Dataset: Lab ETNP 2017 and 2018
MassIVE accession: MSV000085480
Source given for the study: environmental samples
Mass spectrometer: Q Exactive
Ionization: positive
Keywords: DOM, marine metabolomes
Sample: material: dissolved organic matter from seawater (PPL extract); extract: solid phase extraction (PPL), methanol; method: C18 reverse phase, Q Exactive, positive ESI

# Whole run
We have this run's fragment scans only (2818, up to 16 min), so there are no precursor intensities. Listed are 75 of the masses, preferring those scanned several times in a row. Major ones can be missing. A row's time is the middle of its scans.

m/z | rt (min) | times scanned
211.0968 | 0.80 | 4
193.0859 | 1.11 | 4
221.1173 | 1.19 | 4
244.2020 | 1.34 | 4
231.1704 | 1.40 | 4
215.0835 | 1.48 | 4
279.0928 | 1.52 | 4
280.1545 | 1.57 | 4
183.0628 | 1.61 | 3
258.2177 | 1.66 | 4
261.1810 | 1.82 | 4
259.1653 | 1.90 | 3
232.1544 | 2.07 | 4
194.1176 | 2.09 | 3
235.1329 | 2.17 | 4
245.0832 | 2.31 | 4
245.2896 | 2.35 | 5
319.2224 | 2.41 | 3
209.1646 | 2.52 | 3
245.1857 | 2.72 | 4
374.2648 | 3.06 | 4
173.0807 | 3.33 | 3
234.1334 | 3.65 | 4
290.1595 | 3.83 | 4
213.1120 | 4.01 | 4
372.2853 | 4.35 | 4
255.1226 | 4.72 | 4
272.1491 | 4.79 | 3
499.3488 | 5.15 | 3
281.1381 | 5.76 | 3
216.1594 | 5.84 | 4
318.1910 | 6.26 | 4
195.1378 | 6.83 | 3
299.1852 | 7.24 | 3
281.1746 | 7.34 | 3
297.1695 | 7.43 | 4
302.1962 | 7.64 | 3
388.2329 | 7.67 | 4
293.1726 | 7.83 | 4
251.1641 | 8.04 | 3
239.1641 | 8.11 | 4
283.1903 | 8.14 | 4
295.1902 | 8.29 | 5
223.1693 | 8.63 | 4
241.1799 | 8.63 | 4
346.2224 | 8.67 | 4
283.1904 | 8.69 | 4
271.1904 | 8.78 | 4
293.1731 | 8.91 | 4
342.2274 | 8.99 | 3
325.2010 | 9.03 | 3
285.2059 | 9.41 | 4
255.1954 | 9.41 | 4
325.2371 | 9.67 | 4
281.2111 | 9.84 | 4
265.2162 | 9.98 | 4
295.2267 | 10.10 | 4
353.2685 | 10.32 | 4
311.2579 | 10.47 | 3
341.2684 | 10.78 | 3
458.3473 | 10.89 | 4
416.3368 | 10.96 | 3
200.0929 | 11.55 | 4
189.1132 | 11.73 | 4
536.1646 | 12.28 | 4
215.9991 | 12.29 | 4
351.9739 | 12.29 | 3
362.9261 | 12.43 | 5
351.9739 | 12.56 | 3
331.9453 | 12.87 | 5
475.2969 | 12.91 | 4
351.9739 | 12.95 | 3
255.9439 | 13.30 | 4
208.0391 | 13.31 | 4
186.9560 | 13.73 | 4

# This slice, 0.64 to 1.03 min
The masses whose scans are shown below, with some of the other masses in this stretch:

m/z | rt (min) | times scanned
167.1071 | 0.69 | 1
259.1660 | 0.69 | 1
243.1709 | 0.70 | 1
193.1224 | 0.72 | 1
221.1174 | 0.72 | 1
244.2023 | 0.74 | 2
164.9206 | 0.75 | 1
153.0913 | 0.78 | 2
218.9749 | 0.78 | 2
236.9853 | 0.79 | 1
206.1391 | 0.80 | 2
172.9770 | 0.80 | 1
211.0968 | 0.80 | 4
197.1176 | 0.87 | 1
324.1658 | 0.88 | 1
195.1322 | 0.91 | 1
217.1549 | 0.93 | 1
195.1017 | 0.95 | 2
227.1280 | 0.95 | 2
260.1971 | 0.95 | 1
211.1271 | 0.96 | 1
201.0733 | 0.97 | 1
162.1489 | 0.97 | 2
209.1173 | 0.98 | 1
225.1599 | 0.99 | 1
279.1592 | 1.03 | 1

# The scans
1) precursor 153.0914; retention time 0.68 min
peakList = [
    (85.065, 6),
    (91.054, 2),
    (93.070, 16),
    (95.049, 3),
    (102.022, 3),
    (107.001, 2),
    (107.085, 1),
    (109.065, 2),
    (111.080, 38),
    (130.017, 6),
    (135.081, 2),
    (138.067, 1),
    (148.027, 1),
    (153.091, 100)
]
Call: Tentative composition C9H13O2+. This scan alone may not settle the call. Estimated probability 0.79.
Peak formulas, by exact mass: 85.065: C5H9O+ (C4H4O lost); 91.054: C7H7+ (C2H6O2 lost); 93.070: C7H9+ (C2H4O2 lost); 95.049: C6H7O+ (C3H6O lost); 109.065: C7H9O+ (C2H4O lost); 111.080: C7H11O+ (C2H2O lost); 135.081: C9H11O+ (H2O lost); 153.091: C9H13O2+ precursor

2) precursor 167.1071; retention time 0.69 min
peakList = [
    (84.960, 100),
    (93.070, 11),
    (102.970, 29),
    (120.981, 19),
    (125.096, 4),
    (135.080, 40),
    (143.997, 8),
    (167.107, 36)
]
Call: Composition C10H15O2+; not identified further. Much of the strong signal is not assigned to this ion.

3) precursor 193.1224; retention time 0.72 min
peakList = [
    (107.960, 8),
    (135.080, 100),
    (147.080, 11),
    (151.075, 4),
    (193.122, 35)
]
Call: Composition C12H17O2+; not identified further. Estimated probability 0.99.
Peak formulas, by exact mass: 135.080: C9H11O+ (C3H6O lost); 147.080: C10H11O+ (C2H6O lost); 151.075: C9H11O2+ (C3H6 lost); 193.122: C12H17O2+ precursor

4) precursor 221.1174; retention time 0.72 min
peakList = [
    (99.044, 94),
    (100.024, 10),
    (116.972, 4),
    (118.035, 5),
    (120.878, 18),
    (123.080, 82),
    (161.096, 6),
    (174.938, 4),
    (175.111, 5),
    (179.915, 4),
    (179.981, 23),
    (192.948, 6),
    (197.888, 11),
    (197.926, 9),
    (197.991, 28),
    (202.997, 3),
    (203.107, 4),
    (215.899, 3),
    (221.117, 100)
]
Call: Tentative composition C13H17O3+. Estimated probability 0.77.
Peak formulas, by exact mass: 99.044: C5H7O2+; 161.096: C11H13O+ (C2H4O2 lost); 175.111: C12H15O+ (CH2O2 lost); 221.117: C13H17O3+ precursor

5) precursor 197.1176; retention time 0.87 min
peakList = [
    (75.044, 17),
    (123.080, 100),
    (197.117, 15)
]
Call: Composition C11H17O3+; not identified further. Estimated probability 0.98.
Peak formulas, by exact mass: 75.044: C3H7O2+; 197.117: C11H17O3+ precursor

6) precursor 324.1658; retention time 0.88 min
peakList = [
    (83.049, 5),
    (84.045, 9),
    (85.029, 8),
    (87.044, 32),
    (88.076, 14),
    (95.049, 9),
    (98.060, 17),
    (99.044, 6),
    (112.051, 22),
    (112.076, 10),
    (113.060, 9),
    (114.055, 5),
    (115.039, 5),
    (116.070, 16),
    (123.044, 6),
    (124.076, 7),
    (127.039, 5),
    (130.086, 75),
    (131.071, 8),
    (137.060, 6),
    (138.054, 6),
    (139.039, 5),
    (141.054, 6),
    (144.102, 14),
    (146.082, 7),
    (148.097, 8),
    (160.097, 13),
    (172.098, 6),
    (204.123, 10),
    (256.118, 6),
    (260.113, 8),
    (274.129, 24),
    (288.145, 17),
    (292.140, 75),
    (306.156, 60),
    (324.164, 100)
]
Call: C13H26NO8+; most likely C13H25NO8 as [M+H]+. No structure assigned. Estimated probability 0.91.
Peak formulas, by exact mass: 83.049: C5H7O+; 84.045: C4H6NO+; 85.029: C4H5O2+; 87.044: C4H7O2+; 88.076: C4H10NO+; 95.049: C6H7O+; 98.060: C5H8NO+; 99.044: C5H7O2+; 112.076: C6H10NO+; 113.060: C6H9O2+; 115.039: C5H7O3+; 116.070: C5H10NO2+; 123.044: C7H7O2+; 124.076: C7H10NO+; 127.039: C6H7O3+; 130.086: C6H12NO2+; 131.071: C6H11O3+; 137.060: C8H9O2+; 138.054: C7H8NO2+; 139.039: C7H7O3+; 141.054: C7H9O3+; 144.102: C7H14NO2+; 146.082: C6H12NO3+; 148.097: C6H14NO3+; 160.097: C7H14NO3+; 172.098: C8H14NO3+; 204.123: C9H18NO4+; 256.118: C12H18NO5+; 260.113: C11H18NO6+; 274.129: C12H20NO6+; 288.145: C13H22NO6+ (2 H2O lost); 292.140: C12H22NO7+ (CH4O lost); 306.156: C13H24NO7+ (H2O lost); 324.164: C13H26NO8+ precursor

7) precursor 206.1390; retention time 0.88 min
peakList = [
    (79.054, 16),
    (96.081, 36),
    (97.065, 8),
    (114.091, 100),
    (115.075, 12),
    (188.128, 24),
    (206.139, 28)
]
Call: Composition C9H20NO4+; not identified further. Estimated probability 1.00.
Peak formulas, by exact mass: 79.054: C6H7+; 96.081: C6H10N+; 97.065: C6H9O+; 114.091: C6H12NO+ (C3H8O3 lost); 115.075: C6H11O2+ (C3H9NO2 lost); 188.128: C9H18NO3+ (H2O lost); 206.139: C9H20NO4+ precursor

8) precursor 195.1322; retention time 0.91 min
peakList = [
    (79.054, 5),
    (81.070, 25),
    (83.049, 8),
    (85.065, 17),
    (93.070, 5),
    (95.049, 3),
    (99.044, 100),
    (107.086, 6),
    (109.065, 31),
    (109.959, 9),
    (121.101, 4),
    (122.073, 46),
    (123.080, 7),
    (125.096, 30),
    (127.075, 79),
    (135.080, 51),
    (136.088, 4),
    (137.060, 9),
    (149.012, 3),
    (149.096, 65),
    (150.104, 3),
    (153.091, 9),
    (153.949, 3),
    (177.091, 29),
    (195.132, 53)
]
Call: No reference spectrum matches. No formula scored well.

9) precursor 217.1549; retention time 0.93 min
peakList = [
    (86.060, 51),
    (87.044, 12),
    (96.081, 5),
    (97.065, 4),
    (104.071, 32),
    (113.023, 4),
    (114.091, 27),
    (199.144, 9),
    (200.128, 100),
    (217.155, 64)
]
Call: C10H21N2O3+; most likely C10H20N2O3 as [M+H]+. No structure assigned. Estimated probability 0.99.
Peak formulas, by exact mass: 86.060: C4H8NO+; 87.044: C4H7O2+; 96.081: C6H10N+; 104.071: C4H10NO2+; 114.091: C6H12NO+; 199.144: C10H19N2O2+ (H2O lost); 200.128: C10H18NO3+ (NH3 lost); 217.155: C10H21N2O3+ precursor
Possible structures for C10H20N2O3 [M+H]+ (probability): 4-(6-aminohexanoylamino)butanoic acid, NCCCCCC(=O)NCCCC(=O)O (in silico) (17%); something else (83%)

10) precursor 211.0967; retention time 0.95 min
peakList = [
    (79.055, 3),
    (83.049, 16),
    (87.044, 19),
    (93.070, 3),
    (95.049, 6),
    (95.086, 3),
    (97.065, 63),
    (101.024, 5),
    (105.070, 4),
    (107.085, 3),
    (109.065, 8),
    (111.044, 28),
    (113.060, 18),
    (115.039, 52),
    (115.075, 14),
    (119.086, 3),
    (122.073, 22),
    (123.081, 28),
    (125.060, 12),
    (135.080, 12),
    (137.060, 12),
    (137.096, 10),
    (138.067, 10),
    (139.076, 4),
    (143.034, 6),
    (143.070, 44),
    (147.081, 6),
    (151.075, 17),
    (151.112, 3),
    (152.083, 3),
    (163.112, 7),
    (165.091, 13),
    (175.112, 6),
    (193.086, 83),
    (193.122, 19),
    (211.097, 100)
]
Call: Composition C11H15O4+; not identified further. Estimated probability 0.98.
Peak formulas, by exact mass: 79.055: C6H7+; 83.049: C5H7O+; 87.044: C4H7O2+; 95.049: C6H7O+; 97.065: C6H9O+; 101.024: C4H5O3+; 105.070: C8H9+; 109.065: C7H9O+; 111.044: C6H7O2+; 113.060: C6H9O2+ (C5H6O2 lost); 115.039: C5H7O3+ (C6H8O lost); 115.075: C6H11O2+ (C5H4O2 lost); 122.073: C8H10O+•; 125.060: C7H9O2+ (C4H6O2 lost); 135.080: C9H11O+ (C2H4O3 lost); 137.060: C8H9O2+ (C3H6O2 lost); 138.067: C8H10O2+•; 139.076: C8H11O2+ (C3H4O2 lost); 143.034: C6H7O4+ (C5H8 lost); 143.070: C7H11O3+ (C4H4O lost); 147.081: C10H11O+ (CH2O2 + H2O lost); 151.075: C9H11O2+ (C2H4O2 lost); 165.091: C10H13O2+ (CH2O2 lost); 193.086: C11H13O3+ (H2O lost); 211.097: C11H15O4+ precursor

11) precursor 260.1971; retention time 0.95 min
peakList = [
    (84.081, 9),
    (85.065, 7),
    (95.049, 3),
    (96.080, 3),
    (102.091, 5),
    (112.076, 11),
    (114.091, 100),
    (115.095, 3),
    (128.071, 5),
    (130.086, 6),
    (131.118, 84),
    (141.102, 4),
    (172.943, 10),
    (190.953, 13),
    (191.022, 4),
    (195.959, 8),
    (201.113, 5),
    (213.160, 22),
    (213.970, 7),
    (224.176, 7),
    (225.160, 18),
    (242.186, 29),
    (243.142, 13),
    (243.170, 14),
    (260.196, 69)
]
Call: C12H26N3O3+; most likely C12H25N3O3 as [M+H]+. No structure assigned. Estimated probability 0.88.
Peak formulas, by exact mass: 84.081: C5H10N+; 85.065: C5H9O+; 102.091: C5H12NO+; 112.076: C6H10NO+; 114.091: C6H12NO+; 128.071: C6H10NO2+; 130.086: C6H12NO2+; 131.118: C6H15N2O+; 213.160: C11H21N2O2+ (CH5NO lost); 224.176: C12H22N3O+ (2 H2O lost); 225.160: C12H21N2O2+ (H2O + NH3 lost); 242.186: C12H24N3O2+ (H2O lost); 243.170: C12H23N2O3+ (NH3 lost); 260.196: C12H26N3O3+ precursor

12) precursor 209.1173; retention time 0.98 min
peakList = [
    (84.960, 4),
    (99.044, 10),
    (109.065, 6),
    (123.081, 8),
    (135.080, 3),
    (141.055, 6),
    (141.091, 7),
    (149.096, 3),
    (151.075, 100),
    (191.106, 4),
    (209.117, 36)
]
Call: Composition C12H17O3+; not identified further. Estimated probability 1.00.
Peak formulas, by exact mass: 99.044: C5H7O2+; 109.065: C7H9O+; 141.055: C7H9O3+ (C5H8 lost); 141.091: C8H13O2+ (C4H4O lost); 151.075: C9H11O2+ (C3H6O lost); 209.117: C12H17O3+ precursor

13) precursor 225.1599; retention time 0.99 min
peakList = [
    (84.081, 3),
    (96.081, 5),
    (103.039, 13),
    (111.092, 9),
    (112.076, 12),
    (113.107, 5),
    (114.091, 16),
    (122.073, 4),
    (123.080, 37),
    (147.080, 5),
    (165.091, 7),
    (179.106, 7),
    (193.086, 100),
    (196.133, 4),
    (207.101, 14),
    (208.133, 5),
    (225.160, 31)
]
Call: Tentative composition C12H21N2O2+. This ion alone may not settle the call.

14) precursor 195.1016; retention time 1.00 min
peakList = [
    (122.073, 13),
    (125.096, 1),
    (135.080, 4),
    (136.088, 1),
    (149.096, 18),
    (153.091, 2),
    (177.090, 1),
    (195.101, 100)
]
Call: C11H15O3+; most likely C11H14O3 as [M+H]+. No structure assigned. Estimated probability 0.89.
Peak formulas, by exact mass: 122.073: C8H10O+•; 135.080: C9H11O+ (C2H4O2 lost); 149.096: C10H13O+ (CH2O2 lost); 153.091: C9H13O2+ (C2H2O lost); 195.101: C11H15O3+ precursor

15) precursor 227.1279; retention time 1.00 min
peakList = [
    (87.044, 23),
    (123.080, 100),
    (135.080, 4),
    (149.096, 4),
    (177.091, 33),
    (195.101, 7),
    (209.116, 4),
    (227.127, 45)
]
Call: C12H19O4+; most likely C12H18O4 as [M+H]+. No structure assigned. Estimated probability 0.90.
Peak formulas, by exact mass: 87.044: C4H7O2+; 177.091: C11H13O2+; 195.101: C11H15O3+ (CH4O lost); 227.127: C12H19O4+ precursor
Possible structures for C12H18O4 [M+H]+ (probability): Duplicate eugenitin, COC1CC2OC(C)=CC(=O)C2C(O)C1C (15%); something else (85%)

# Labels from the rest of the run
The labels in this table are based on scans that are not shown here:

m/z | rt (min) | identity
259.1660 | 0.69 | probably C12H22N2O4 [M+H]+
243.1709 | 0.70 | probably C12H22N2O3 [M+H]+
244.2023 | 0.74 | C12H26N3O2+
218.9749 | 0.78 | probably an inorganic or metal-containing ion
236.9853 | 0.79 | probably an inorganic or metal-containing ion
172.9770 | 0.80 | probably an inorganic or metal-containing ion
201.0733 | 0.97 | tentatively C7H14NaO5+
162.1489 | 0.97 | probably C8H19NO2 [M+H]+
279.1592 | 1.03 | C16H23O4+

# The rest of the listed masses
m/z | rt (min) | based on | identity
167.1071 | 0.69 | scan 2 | probably C10H15O2+ (the spectrum may be mixed)
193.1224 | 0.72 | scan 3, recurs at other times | C12H17O2+ (perhaps background, or a peak's tail)
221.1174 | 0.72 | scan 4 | tentatively C13H17O3+
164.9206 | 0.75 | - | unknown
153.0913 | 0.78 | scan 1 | tentatively C9H13O2+
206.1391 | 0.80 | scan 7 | C9H20NO4+
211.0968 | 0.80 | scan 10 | C11H15O4+
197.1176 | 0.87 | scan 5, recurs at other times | C11H17O3+ (perhaps background, or a peak's tail)
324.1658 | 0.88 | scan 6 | probably C13H25NO8 [M+H]+
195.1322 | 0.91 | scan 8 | unknown
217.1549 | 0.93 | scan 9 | probably C10H20N2O3 [M+H]+
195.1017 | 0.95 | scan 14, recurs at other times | probably C11H14O3 [M+H]+ (perhaps background, or a peak's tail)
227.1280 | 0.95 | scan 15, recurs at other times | probably C12H18O4 [M+H]+ (perhaps background, or a peak's tail)
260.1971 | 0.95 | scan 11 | probably C12H25N3O3 [M+H]+
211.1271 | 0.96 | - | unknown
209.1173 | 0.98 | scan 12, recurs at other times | C12H17O3+ (perhaps background, or a peak's tail)
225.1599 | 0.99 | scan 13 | tentatively C12H21N2O2+